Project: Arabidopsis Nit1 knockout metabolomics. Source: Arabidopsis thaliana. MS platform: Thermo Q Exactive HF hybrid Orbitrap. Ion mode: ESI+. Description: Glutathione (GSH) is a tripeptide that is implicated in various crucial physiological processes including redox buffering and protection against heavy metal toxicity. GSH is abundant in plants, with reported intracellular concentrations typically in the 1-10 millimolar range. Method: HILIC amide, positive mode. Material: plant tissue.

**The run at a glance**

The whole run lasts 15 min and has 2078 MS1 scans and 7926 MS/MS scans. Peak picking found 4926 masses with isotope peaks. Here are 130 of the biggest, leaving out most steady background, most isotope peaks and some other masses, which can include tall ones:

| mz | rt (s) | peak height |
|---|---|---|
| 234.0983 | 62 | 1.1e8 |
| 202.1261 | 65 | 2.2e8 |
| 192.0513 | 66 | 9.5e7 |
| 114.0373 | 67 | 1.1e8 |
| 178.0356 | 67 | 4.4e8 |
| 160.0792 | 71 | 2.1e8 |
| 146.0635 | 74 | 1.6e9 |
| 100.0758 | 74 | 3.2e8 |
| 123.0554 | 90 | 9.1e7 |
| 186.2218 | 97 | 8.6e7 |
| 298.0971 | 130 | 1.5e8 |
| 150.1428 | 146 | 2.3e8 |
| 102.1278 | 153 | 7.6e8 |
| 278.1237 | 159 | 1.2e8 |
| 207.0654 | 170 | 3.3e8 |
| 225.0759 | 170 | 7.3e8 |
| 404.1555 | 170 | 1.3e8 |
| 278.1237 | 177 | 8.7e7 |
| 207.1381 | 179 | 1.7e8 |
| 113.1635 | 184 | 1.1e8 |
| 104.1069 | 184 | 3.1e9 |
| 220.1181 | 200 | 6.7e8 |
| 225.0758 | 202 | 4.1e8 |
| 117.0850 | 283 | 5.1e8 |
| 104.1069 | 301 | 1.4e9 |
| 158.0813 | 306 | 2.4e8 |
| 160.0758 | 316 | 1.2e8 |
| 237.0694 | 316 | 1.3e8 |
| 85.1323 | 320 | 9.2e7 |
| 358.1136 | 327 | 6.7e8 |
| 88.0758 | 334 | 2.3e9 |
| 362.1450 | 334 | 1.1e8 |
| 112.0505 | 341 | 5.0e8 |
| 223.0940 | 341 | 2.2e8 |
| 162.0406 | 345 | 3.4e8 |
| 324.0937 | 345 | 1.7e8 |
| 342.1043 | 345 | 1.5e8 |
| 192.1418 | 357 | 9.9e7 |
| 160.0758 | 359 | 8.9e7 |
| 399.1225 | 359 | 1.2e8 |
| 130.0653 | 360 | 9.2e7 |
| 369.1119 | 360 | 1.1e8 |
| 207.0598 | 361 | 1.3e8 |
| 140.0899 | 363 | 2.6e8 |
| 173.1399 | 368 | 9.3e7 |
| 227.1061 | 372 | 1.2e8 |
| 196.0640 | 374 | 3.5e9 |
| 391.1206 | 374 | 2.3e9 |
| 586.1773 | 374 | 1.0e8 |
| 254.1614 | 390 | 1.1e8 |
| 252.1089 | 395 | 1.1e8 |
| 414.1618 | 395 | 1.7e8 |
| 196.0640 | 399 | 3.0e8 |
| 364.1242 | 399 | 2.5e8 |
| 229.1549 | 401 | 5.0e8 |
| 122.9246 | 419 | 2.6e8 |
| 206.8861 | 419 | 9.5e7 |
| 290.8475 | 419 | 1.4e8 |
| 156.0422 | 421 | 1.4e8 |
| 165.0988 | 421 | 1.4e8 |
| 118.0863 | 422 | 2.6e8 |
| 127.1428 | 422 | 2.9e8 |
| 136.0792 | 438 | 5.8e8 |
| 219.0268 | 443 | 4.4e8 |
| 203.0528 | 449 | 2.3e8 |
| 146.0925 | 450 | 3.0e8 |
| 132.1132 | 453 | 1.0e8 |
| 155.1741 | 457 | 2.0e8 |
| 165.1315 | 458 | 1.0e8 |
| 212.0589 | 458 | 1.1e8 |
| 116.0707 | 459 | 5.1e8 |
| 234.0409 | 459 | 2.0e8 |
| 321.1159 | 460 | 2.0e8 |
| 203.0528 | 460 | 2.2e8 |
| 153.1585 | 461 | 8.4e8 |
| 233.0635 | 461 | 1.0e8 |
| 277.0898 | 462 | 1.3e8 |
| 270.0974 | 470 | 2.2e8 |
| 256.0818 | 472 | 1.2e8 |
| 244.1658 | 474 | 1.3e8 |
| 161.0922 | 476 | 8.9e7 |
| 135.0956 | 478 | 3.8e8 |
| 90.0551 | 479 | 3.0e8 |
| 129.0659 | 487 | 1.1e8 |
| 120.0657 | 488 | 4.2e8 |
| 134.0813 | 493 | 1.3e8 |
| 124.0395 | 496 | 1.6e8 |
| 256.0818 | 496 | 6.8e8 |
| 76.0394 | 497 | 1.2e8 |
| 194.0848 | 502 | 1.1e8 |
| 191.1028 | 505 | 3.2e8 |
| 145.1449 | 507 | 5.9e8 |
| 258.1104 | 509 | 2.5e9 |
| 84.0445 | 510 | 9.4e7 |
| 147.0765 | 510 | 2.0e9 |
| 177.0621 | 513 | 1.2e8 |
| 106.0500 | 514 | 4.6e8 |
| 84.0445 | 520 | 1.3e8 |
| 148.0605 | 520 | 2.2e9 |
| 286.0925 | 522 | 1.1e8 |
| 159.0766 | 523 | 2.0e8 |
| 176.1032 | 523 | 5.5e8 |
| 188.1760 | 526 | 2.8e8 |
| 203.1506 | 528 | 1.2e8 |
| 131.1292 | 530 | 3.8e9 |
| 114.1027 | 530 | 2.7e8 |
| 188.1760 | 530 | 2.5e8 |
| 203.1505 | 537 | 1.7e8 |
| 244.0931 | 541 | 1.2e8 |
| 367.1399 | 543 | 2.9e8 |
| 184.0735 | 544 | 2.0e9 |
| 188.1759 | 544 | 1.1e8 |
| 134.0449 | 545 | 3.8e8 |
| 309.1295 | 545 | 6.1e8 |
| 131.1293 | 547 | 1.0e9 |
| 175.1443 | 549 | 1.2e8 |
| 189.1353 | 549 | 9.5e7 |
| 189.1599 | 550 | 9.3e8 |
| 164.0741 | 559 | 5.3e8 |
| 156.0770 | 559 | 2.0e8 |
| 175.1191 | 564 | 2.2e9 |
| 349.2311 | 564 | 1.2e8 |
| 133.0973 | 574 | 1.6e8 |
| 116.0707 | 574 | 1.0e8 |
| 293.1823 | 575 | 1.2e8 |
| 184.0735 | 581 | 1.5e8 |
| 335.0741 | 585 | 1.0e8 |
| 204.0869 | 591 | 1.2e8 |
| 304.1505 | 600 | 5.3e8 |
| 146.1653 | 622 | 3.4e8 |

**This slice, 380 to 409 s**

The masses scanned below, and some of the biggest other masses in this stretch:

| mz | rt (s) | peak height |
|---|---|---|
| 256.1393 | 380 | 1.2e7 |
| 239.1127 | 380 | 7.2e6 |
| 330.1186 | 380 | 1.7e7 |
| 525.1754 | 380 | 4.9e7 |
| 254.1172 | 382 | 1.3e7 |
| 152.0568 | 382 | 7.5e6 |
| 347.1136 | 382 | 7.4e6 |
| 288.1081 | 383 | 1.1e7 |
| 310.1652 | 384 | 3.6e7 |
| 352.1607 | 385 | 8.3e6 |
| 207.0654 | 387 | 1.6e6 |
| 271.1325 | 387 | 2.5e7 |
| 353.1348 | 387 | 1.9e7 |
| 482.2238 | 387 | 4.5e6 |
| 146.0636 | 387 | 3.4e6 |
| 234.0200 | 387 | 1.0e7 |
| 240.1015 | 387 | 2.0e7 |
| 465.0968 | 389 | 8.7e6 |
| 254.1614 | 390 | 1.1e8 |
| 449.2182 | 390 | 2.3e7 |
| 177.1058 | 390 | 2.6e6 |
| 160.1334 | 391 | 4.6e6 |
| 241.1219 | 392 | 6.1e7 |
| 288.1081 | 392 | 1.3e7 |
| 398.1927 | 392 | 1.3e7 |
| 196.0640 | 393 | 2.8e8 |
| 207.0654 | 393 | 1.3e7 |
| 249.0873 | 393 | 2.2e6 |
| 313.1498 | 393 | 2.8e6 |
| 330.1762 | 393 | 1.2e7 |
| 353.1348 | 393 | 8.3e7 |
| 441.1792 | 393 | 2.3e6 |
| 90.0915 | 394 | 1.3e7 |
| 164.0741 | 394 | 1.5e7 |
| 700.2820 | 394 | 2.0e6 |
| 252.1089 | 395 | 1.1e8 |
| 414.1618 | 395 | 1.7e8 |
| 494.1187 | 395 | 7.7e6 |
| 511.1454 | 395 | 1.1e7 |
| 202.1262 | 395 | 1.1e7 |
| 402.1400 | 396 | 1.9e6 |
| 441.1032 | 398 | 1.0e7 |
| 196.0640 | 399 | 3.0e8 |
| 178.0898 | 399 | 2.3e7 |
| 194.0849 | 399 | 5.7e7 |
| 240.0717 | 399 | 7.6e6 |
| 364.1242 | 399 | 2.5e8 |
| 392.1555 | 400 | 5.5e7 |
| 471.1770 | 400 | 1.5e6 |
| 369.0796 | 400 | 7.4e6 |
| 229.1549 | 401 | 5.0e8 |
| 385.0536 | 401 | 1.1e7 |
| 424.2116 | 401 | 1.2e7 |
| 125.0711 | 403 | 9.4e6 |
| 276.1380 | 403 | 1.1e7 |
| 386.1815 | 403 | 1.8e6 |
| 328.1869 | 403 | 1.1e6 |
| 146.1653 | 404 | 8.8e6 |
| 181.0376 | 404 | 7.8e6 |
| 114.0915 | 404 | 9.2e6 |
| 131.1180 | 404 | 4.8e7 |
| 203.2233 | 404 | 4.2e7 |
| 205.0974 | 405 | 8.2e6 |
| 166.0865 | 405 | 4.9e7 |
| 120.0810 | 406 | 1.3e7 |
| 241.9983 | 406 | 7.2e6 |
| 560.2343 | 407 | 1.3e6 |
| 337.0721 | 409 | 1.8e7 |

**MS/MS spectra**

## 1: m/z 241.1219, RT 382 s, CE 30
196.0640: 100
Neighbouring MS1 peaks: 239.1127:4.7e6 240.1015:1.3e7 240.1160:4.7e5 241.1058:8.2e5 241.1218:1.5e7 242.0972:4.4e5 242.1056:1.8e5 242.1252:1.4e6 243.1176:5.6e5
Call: Ion formula C8H21N2O4S+; adduct and structure open.
Peak assignments:
196.0640 C6H14NO4S+ (loss of C2H7N)

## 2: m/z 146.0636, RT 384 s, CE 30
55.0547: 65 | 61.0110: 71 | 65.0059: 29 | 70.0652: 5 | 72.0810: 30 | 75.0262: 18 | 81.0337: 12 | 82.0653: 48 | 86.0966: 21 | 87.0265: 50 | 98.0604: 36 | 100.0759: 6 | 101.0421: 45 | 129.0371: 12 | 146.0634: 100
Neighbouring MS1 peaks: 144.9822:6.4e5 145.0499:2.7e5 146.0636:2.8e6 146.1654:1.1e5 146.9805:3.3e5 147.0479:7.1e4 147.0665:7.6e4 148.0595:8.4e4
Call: Ion formula C6H12NOS+; adduct and structure open. Class: Sulfoxides.
Peak assignments:
55.0547 C4H7+ (loss of C2H5NOS)
61.0110 C2H5S+ (loss of C4H7NO)
65.0059 CH5OS+ (loss of C5H7N)
70.0652 C4H8N+ (loss of C2H4OS)
72.0810 C4H10N+ (loss of C2H2OS)
75.0262 C3H7S+ (loss of C3H5NO)
81.0337 C5H5O+
82.0653 C5H8N+ (loss of CH4OS)
86.0966 C5H12N+ (loss of COS)
87.0265 C4H7S+ (loss of C2H5NO)
98.0604 C5H8NO+ (loss of CH4S)
100.0759 C5H10NO+ (loss of CH2S)
101.0421 C5H9S+ (loss of CH3NO)
129.0371 C6H9OS+ (loss of NH3)
146.0634 precursor

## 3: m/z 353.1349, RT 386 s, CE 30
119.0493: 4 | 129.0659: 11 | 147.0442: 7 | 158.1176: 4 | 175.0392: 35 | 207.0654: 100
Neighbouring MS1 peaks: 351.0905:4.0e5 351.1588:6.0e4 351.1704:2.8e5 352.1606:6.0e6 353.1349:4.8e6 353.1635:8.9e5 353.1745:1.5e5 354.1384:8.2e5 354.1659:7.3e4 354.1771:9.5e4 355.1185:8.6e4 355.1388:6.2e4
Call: Ion C16H21N2O7+, likely [M+H]+ of C16H20N2O7; structure open. Class: Carboxylic acids and derivatives.
Structure candidates for C16H20N2O7 [M+H]+, most likely first:
22% COc1cc(C=CC(=O)NC(CCC(N)=O)C(=O)O)cc(OC)c1O (in silico)
78% not listed
Peak assignments:
119.0493 C8H7O+
129.0659 C5H9N2O2+
147.0442 C9H7O2+
175.0392 C10H7O3+
207.0654 C11H11O4+

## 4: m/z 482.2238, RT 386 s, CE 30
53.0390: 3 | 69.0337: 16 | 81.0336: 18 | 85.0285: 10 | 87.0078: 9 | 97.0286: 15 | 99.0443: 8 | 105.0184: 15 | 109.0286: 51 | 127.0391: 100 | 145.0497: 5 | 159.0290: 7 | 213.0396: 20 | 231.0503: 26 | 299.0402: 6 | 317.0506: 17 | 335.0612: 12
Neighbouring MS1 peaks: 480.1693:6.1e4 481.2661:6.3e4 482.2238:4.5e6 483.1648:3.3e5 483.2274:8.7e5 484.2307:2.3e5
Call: Ion C20H36NO12+, likely [M+NH4]+ of C20H32O12; structure open.
Peak assignments:
69.0337 C4H5O+
81.0336 C5H5O+
85.0285 C4H5O2+
87.0078 C3H3O3+
97.0286 C5H5O2+
99.0443 C5H7O2+
105.0184 C3H5O4+
109.0286 C6H5O2+
127.0391 C6H7O3+
145.0497 C6H9O4+
159.0290 C6H7O5+
213.0396 C9H9O6+
231.0503 C9H11O7+

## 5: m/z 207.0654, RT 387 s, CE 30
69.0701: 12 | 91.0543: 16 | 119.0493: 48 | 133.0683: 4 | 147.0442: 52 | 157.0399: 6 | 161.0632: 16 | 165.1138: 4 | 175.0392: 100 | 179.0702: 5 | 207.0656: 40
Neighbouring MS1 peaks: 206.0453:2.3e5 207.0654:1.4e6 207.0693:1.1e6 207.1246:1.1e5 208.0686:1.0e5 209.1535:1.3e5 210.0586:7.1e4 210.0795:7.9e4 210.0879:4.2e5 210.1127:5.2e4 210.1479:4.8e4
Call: Ion formula C11H11O4+; adduct and structure open. Class: Cinnamic acids and derivatives.
Peak assignments:
91.0543 C7H7+
119.0493 C8H7O+ (loss of C3H4O3)
147.0442 C9H7O2+ (loss of C2H4O2)
175.0392 C10H7O3+ (loss of CH4O)
179.0702 C10H11O3+ (loss of CO)
207.0656 precursor

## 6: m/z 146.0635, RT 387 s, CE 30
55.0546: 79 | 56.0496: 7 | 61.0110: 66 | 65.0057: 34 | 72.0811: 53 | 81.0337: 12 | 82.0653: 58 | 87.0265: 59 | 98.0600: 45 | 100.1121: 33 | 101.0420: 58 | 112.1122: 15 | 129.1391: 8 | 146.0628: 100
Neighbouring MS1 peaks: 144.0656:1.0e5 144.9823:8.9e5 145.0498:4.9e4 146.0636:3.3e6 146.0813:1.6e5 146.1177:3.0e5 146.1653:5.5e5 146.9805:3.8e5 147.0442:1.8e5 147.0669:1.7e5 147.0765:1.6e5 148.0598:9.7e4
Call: Ion formula C6H12NOS+; adduct and structure open.
Peak assignments:
55.0546 C4H7+ (loss of C2H5NOS)
56.0496 C3H6N+ (loss of C3H6OS)
61.0110 C2H5S+ (loss of C4H7NO)
65.0057 CH5OS+ (loss of C5H7N)
72.0811 C4H10N+ (loss of C2H2OS)
81.0337 C5H5O+
82.0653 C5H8N+ (loss of CH4OS)
87.0265 C4H7S+ (loss of C2H5NO)
98.0600 C5H8NO+ (loss of CH4S)
101.0420 C5H9S+ (loss of CH3NO)
146.0628 precursor

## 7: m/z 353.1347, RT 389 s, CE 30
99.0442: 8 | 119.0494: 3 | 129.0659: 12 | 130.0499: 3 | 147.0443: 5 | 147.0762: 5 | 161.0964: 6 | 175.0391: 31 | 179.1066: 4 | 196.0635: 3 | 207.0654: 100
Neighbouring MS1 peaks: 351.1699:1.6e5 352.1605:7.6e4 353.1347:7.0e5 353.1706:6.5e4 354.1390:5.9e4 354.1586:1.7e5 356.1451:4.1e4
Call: Ion C16H21N2O7+, likely [M+H]+ of C16H20N2O7; structure open. Class: Carboxylic acids and derivatives.
Structure candidates for C16H20N2O7 [M+H]+, most likely first:
22% COc1cc(C=CC(=O)NC(CCC(N)=O)C(=O)O)cc(OC)c1O (in silico)
78% not listed
Peak assignments:
99.0442 C5H7O2+
129.0659 C5H9N2O2+
147.0443 C9H7O2+
147.0762 C5H11N2O3+
161.0964 C11H13O+
175.0391 C10H7O3+
179.1066 C11H15O2+
207.0654 C11H11O4+

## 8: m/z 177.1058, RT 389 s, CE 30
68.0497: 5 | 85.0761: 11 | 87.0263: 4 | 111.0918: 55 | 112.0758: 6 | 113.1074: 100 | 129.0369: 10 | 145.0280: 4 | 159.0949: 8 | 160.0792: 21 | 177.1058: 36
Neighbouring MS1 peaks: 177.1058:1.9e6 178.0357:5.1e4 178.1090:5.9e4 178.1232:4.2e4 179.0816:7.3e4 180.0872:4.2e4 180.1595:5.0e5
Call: Ion formula C7H17N2OS+; adduct and structure open.
Structure candidates for C7H16N2OS [M+H]+, most likely first:
8% CSCCCCCC(N)=NO (in silico)
8% C[S+]([O-])CCCCCC(=N)N (in silico)
84% not listed
Peak assignments:
68.0497 C4H6N+
85.0761 C4H9N2+ (loss of C3H8OS)
111.0918 C6H11N2+
112.0758 C6H10NO+
113.1074 C6H13N2+ (loss of CH4OS)
159.0949 C7H15N2S+ (loss of H2O)
160.0792 C7H14NOS+ (loss of NH3)
177.1058 precursor

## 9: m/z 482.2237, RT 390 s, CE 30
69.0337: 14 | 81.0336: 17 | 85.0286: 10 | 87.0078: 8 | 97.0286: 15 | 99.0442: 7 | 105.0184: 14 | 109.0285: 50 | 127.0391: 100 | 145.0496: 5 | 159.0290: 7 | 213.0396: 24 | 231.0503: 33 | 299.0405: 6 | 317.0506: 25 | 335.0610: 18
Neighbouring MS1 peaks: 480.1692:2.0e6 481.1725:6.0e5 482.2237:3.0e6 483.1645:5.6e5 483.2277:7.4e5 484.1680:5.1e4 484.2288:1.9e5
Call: Ion C20H36NO12+, likely [M+NH4]+ of C20H32O12; structure open.
Peak assignments:
69.0337 C4H5O+
81.0336 C5H5O+
85.0286 C4H5O2+
87.0078 C3H3O3+
97.0286 C5H5O2+
99.0442 C5H7O2+
105.0184 C3H5O4+
109.0285 C6H5O2+
127.0391 C6H7O3+
145.0496 C6H9O4+
159.0290 C6H7O5+
213.0396 C9H9O6+
231.0503 C9H11O7+

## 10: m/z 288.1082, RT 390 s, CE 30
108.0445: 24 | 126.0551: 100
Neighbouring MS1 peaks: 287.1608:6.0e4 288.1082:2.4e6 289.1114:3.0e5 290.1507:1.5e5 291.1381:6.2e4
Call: Ion C12H18NO7+, likely [M+H]+ of C12H17NO7; structure open.
Peak assignments:
108.0445 C6H6NO+
126.0551 C6H8NO2+

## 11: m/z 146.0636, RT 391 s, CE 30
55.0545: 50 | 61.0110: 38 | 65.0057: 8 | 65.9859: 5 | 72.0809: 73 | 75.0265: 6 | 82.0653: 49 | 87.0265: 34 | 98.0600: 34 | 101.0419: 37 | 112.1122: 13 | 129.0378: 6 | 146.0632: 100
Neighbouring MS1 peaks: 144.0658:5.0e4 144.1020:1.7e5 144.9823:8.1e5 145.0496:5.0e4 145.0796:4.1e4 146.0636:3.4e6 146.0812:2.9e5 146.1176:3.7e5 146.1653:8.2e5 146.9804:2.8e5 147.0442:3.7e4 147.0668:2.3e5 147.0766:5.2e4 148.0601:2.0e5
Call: Ion formula C6H12NOS+; adduct and structure open. Class: Sulfoxides.
Peak assignments:
55.0545 C4H7+ (loss of C2H5NOS)
61.0110 C2H5S+ (loss of C4H7NO)
65.0057 CH5OS+ (loss of C5H7N)
72.0809 C4H10N+ (loss of C2H2OS)
75.0265 C3H7S+ (loss of C3H5NO)
82.0653 C5H8N+ (loss of CH4OS)
87.0265 C4H7S+ (loss of C2H5NO)
98.0600 C5H8NO+ (loss of CH4S)
101.0419 C5H9S+ (loss of CH3NO)
129.0378 C6H9OS+ (loss of NH3)
146.0632 precursor

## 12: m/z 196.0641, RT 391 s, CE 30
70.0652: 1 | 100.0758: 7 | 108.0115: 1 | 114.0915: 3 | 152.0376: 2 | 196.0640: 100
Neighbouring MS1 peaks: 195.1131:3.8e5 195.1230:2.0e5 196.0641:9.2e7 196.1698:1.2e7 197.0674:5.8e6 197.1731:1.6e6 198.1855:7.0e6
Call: Putatively MES (C6H13NO4S, [M+H]+): O=S(=O)(O)CCN1CCOCC1 A positional isomer or stereoisomer could give the same spectrum. (Organoheterocyclic compounds / Oxazinanes).
Peak assignments:
70.0652 C4H8N+
100.0758 C5H10NO+ methylene-morpholinium
108.0115 C2H6NO2S+ (loss of C4H8O2)
114.0915 C6H12NO+ from *CCN1CCOCC1
152.0376 C4H10NO3S+ (loss of C2H4O)
196.0640 precursor

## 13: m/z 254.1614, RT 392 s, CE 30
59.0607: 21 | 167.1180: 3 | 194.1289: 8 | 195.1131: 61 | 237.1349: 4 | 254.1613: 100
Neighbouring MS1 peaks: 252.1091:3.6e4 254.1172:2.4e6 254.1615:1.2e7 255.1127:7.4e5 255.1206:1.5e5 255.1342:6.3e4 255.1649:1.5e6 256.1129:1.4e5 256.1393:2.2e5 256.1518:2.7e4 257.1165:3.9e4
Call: Ion formula C11H20N5O2+; adduct and structure open. Class: Carboxylic acids and derivatives.
Peak assignments:
59.0607 C2H7N2+
167.1180 C9H15N2O+ (loss of C2H5N3O)
194.1289 C10H16N3O+ (loss of CH4N2O)
195.1131 C10H15N2O2+ (loss of CH5N3)
237.1349 C11H17N4O2+ (loss of NH3)
254.1613 precursor

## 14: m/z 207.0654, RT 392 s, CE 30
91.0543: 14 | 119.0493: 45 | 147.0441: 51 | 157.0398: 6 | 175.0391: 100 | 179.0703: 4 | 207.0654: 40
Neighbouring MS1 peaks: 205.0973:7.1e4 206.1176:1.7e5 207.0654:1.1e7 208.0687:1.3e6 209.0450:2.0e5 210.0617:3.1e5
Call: Ion formula C11H11O4+; adduct and structure open. Class: Cinnamic acids and derivatives.
Peak assignments:
91.0543 C7H7+
119.0493 C8H7O+ (loss of C3H4O3)
147.0441 C9H7O2+ (loss of C2H4O2)
175.0391 C10H7O3+ (loss of CH4O)
179.0703 C10H11O3+ (loss of CO)
207.0654 precursor

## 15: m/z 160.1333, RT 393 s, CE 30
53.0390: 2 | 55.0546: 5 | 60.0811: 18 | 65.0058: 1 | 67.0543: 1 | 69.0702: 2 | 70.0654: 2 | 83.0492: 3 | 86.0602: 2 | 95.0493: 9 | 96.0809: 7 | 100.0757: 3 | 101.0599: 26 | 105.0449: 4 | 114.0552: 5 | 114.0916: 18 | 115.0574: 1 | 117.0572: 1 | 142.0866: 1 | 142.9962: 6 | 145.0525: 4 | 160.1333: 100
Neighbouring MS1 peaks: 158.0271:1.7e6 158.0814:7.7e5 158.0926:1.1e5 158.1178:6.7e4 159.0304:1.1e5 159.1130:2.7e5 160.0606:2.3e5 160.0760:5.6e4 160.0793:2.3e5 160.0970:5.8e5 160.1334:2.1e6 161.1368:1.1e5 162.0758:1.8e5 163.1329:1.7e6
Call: Ion formula C8H18NO2+; adduct and structure open.
Peak assignments:
53.0390 C4H5+
55.0546 C4H7+
60.0811 C3H10N+
67.0543 C5H7+
69.0702 C5H9+ (loss of C3H9NO2)
70.0654 C4H8N+ (loss of C4H10O2)
83.0492 C5H7O+
86.0602 C4H8NO+ (loss of C4H10O)
96.0809 C6H10N+
100.0757 C5H10NO+ (loss of C3H8O)
101.0599 C5H9O2+ (loss of C3H9N)
114.0916 C6H12NO+ (loss of C2H6O)
160.1333 precursor

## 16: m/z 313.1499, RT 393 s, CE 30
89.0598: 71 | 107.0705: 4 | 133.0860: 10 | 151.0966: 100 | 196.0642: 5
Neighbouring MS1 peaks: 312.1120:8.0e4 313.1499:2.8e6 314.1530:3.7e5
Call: Ion C12H25O9+, likely [M+H]+ of C12H24O9; structure open.
Structure candidates for C12H24O9 [M+H]+, most likely first:
20% OCCOCCOCCOC1OC(CO)C(O)C(O)C1O (in silico)
80% not listed
Peak assignments:
89.0598 C4H9O2+
107.0705 C4H11O3+
133.0860 C6H13O3+
151.0966 C6H15O4+

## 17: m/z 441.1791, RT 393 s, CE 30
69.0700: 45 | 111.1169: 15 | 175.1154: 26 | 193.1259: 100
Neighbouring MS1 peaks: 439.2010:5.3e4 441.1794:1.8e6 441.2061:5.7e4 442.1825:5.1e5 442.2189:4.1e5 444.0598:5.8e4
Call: Ranked ion formulas (unconfirmed): C18H33O10S+ 0.16. By mass alone: 111.1169 C8H15+, 69.0700 C5H9+.

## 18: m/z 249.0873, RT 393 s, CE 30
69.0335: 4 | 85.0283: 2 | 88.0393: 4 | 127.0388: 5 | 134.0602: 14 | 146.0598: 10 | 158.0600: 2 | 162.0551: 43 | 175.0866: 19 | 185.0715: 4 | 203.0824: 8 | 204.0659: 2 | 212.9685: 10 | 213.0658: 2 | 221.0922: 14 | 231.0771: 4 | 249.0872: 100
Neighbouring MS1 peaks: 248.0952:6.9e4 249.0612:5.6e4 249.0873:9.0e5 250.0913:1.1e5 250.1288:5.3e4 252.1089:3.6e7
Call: Ion C12H13N2O4+, likely [M+H]+ of C12H12N2O4; structure open.
Structure candidates for C12H12N2O4 [M+H]+, most likely first:
43% 2-formamido-3-(5-hydroxy-1H-indol-3-yl)propanoic acid, O=CNC(Cc1c[nH]c2ccc(O)cc12)C(=O)O
57% not listed
Peak assignments:
69.0335 C4H5O+
85.0283 C4H5O2+
88.0393 C3H6NO2+
127.0388 C6H7O3+
134.0602 C8H8NO+
146.0598 C9H8NO+
158.0600 C10H8NO+ (loss of C2H5NO3)
162.0551 C9H8NO2+ (loss of C3H5NO2)
175.0866 C10H11N2O+ (loss of C2H2O3)
185.0715 C11H9N2O+ (loss of CH2O2 + H2O)
203.0824 C11H11N2O2+ (loss of CH2O2)
204.0659 C11H10NO3+ (loss of CH3NO)
213.0658 C12H9N2O2+ (loss of 2 H2O)
221.0922 C11H13N2O3+ (loss of CO)
231.0771 C12H11N2O3+ (loss of H2O)
249.0872 precursor

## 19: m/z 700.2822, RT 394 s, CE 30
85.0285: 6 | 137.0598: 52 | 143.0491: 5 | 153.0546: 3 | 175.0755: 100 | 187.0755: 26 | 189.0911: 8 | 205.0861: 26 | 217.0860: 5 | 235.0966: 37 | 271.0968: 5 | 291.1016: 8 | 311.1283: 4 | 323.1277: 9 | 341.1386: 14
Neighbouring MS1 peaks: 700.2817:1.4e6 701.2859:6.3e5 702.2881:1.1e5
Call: Neutral formula C32H42O16 ([M+NH4]+); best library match Pinoresinol diglucoside, SMILES C1OC(c2ccc(OC3OC(CO)C(O)C(O)C3O)c(OC)c2)C2COC(c3ccc(OC4OC(CO)C(O)C(O)C4O)c(OC)c3)C12. Isomers are not excluded. Belongs to Lignan glycosides.
Peak assignments:
85.0285 C4H5O2+
137.0598 C8H9O2+
143.0491 C10H7O+
153.0546 C8H9O3+
175.0755 C11H11O2+
187.0755 C12H11O2+
189.0911 C12H13O2+
205.0861 C12H13O3+
217.0860 C13H13O3+
235.0966 C13H15O4+
271.0968 C16H15O4+
291.1016 C19H15O3+
311.1283 C19H19O4+
323.1277 C20H19O4+
341.1386 C20H21O5+

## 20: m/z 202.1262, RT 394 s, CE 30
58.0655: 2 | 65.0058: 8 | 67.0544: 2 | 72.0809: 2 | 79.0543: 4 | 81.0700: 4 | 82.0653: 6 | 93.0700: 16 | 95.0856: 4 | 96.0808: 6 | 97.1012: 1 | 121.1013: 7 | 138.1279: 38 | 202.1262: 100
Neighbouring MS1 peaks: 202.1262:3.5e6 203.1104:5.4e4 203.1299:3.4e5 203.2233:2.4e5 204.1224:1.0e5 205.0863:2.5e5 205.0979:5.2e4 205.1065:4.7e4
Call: [M+H]+ of 9-methanesulfinylnonanenitrile (C10H19NOS); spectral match. CS(=O)CCCCCCCCC#N Stereochemistry is not determined. Belongs to Organosulfur compounds > Sulfoxides.
Peak assignments:
79.0543 C6H7+
81.0700 C6H9+
82.0653 C5H8N+ from *CCCCC#N
93.0700 C7H9+
95.0856 C7H11+
96.0808 C6H10N+ from *CCCCCC#N
121.1013 C9H13+
138.1279 C9H16N+ from *CCCCCCCCC#N
202.1262 precursor

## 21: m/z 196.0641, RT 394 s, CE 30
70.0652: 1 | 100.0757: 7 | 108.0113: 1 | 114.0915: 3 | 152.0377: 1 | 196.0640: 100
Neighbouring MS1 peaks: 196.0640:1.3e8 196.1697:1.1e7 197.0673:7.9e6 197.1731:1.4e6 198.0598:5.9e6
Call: C6H13NO4S, seen as [M+H]+. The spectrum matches MES, O=S(=O)(O)CCN1CCOCC1 (MSI level 2). Compound class: Organoheterocyclic compounds / Oxazinanes.
Peak assignments:
70.0652 C4H8N+
100.0757 C5H10NO+ methylene-morpholinium
108.0113 C2H6NO2S+ (loss of C4H8O2)
114.0915 C6H12NO+ from *CCN1CCOCC1
152.0377 C4H10NO3S+ (loss of C2H4O)
196.0640 precursor

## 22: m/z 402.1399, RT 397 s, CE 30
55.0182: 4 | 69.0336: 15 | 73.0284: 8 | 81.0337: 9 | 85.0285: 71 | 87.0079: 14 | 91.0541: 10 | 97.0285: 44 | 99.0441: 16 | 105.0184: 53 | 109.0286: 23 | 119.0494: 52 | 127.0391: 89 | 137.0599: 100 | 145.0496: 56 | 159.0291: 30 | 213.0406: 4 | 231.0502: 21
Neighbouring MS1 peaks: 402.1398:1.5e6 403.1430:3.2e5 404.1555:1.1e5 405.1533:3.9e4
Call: Ion formula C17H24NO10+; adduct and structure open. Class: Organooxygen compounds.
Peak assignments:
55.0182 C3H3O+
69.0336 C4H5O+
73.0284 C3H5O2+
81.0337 C5H5O+
85.0285 C4H5O2+
87.0079 C3H3O3+
91.0541 C7H7+
97.0285 C5H5O2+
99.0441 C5H7O2+
105.0184 C3H5O4+
109.0286 C6H5O2+
119.0494 C8H7O+
127.0391 C6H7O3+
137.0599 C8H9O2+
145.0496 C6H9O4+
159.0291 C6H7O5+
213.0406 C9H9O6+
231.0502 C9H11O7+

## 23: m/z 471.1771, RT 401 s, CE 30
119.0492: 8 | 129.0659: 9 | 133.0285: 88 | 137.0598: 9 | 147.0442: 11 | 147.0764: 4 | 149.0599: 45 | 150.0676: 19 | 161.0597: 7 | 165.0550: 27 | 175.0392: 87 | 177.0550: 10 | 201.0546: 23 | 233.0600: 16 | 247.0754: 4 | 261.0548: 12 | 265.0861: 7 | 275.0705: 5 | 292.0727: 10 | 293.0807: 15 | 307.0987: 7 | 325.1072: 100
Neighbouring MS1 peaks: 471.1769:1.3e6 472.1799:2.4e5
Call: Ranked ion formulas (unconfirmed): C24H27N2O8+ 0.36. By mass alone: 137.0598 C8H9O2+, 129.0659 C5H9N2O2+.

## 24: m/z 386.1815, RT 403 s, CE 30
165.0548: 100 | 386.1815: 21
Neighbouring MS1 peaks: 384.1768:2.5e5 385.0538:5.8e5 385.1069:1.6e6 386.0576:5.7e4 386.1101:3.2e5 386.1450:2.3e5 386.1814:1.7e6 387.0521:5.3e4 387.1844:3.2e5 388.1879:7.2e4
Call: Ion C18H28NO8+, likely [M]+ of C18H28NO8; structure open. Class: Benzene and substituted derivatives.
Structure candidates for C18H28NO8 [M]+, most likely first:
17% C[N+](C)(C)CCOC(=O)c1ccc(OC2OC(CO)C(O)C(O)C2O)cc1 (in silico)
4% C[N+](C)(C)CCOC(=O)c1ccccc1OC1OC(CO)C(O)C(O)C1O (in silico)
79% not listed
Peak assignments:
165.0548 C9H9O3+
386.1815 precursor

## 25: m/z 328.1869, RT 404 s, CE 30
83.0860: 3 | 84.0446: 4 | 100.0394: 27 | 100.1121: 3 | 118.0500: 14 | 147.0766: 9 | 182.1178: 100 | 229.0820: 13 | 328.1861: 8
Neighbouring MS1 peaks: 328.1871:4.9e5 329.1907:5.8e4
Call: Ion C15H26N3O5+, likely [M+H]+ of C15H25N3O5; structure open. Class: Carboxylic acids and derivatives.
Structure candidates for C15H25N3O5 [M+H]+, most likely first:
22% NC(=O)CCC(NC(=O)CCC(=O)NC1CCCCC1)C(=O)O (in silico)
78% not listed
Peak assignments:
100.0394 C4H6NO2+
118.0500 C4H8NO3+
147.0766 C5H11N2O3+
182.1178 C10H16NO2+
229.0820 C9H13N2O5+ (loss of C6H13N)
328.1861 precursor

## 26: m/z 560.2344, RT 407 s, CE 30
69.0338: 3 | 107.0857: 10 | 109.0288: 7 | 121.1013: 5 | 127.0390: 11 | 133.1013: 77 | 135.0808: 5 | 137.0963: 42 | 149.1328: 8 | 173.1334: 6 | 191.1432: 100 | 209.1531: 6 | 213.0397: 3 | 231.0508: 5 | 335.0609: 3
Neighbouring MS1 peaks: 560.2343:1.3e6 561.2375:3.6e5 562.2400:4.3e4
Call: Ion C25H38NO13+, likely [M+NH4]+ of C25H34O13; structure open.
Structure candidates for C25H34O13 [M+NH4]+, most likely first:
11% CC1=CC(=O)CC(C)(C)C1C=CC(C)OC1OC(COC(=O)CC(=O)O)C(O)C(OC(=O)CC(=O)O)C1O (in silico)
89% not listed
Peak assignments:
107.0857 C8H11+
109.0288 C6H5O2+
121.1013 C9H13+
127.0390 C6H7O3+
133.1013 C10H13+
135.0808 C9H11O+
137.0963 C9H13O+
149.1328 C11H17+
173.1334 C13H17+
191.1432 C13H19O+
209.1531 C13H21O2+
231.0508 C9H11O7+

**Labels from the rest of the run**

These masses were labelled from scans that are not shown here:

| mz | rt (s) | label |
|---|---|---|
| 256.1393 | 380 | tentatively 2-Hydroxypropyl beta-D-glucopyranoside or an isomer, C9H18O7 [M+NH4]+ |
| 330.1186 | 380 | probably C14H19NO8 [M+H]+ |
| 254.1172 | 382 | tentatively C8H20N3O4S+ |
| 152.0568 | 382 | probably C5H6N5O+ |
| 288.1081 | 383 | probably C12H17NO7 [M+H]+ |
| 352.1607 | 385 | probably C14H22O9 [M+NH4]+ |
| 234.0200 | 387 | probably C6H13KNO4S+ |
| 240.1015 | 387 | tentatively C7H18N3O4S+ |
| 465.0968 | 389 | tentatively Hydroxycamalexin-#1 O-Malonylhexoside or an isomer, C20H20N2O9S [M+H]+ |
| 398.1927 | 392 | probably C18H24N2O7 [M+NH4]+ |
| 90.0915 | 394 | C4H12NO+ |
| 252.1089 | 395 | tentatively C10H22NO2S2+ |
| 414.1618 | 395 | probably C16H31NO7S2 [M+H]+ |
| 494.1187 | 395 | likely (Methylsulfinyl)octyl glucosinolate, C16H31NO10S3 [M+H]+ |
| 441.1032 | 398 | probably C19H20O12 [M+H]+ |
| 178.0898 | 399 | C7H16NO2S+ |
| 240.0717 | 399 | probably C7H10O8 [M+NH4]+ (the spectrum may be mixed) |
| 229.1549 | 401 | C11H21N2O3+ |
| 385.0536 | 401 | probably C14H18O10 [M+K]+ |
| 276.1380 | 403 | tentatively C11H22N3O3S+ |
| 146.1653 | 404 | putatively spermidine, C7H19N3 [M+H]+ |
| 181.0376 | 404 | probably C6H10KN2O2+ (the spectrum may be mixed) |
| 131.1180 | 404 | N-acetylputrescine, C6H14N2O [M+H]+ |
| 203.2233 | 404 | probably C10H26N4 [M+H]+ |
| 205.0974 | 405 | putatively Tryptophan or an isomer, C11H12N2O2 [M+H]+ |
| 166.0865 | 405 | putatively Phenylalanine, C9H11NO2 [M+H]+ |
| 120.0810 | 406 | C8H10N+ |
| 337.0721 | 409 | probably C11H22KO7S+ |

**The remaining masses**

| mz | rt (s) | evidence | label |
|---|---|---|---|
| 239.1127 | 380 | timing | probably [M+H]+ of the molecule that gives 256.1393 (tentatively 2-Hydroxypropyl beta-D-glucopyranoside or an isomer) |
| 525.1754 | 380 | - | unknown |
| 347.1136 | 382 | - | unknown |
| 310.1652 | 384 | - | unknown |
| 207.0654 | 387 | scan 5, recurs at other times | C11H11O4+ (perhaps background, or a peak's tail) |
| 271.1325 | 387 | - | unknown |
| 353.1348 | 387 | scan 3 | probably C16H20N2O7 [M+H]+ |
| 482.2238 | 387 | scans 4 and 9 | probably C20H32O12 [M+NH4]+ |
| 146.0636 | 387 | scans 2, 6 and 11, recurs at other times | C6H12NOS+ (perhaps background, or a peak's tail) |
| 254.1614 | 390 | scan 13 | C11H20N5O2+ |
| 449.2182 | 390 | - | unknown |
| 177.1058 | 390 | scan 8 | C7H17N2OS+ |
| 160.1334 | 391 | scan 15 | C8H18NO2+ |
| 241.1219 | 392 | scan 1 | C8H21N2O4S+ |
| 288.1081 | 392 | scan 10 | probably C12H17NO7 [M+H]+ |
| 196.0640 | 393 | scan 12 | putatively MES, C6H13NO4S [M+H]+, usually a lab contaminant |
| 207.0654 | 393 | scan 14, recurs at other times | C11H11O4+ (perhaps background, or a peak's tail) |
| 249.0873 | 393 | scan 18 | probably C12H12N2O4 [M+H]+ |
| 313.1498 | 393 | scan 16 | probably C12H24O9 [M+H]+ |
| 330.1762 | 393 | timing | probably [M+NH4]+ of the molecule that gives 313.1498 (C12H24O9) |
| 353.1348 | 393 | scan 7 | probably C16H20N2O7 [M+H]+ |
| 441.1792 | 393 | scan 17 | unknown |
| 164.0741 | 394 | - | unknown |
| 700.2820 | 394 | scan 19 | putatively Pinoresinol diglucoside or an isomer, C32H42O16 [M+NH4]+ |
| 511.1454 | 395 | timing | probably [M+NH4]+ of the molecule that gives 494.1187 (likely (Methylsulfinyl)octyl glucosinolate) |
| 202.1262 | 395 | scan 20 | putatively 9-methanesulfinylnonanenitrile, C10H19NOS [M+H]+ |
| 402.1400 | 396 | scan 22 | C17H24NO10+ |
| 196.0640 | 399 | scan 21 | putatively MES, C6H13NO4S [M+H]+, usually a lab contaminant |
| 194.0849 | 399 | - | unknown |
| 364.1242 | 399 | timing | probably [M+NH4]+ of the molecule that gives 385.0536 (C14H18O10) |
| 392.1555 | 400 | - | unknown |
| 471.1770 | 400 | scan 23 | unknown |
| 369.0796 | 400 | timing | probably [M+Na]+ of the molecule that gives 385.0536 (C14H18O10) |
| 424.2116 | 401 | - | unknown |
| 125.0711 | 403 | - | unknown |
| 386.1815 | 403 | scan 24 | probably C18H28NO8 [M]+ |
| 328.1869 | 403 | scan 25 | probably C15H25N3O5 [M+H]+ |
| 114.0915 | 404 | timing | probably [M+H-NH3]+ of the molecule that gives 131.1180 (N-acetylputrescine) |
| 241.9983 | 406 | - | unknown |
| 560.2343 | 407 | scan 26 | probably C25H34O13 [M+NH4]+ |

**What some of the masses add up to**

- At 380 s, 2 masses probably come from one molecule, tentatively 2-Hydroxypropyl beta-D-glucopyranoside or an isomer (C9H18O7): 256.1393 [M+NH4]+ and 239.1127 [M+H]+.
- At 393 s, 2 masses probably come from one molecule, C12H24O9: 313.1498 [M+H]+ and 330.1762 [M+NH4]+.
- At 395 s, 2 masses probably come from one molecule, likely (Methylsulfinyl)octyl glucosinolate (C16H31NO10S3): 494.1187 [M+H]+ and 511.1454 [M+NH4]+.
- At 401 s, 3 masses probably come from one molecule, C14H18O10: 385.0536 [M+K]+, 369.0796 [M+Na]+ and 364.1242 [M+NH4]+.
- At 404 s, 2 masses probably come from one molecule, N-acetylputrescine (C6H14N2O): 131.1180 [M+H]+ and 114.0915 [M+H-NH3]+.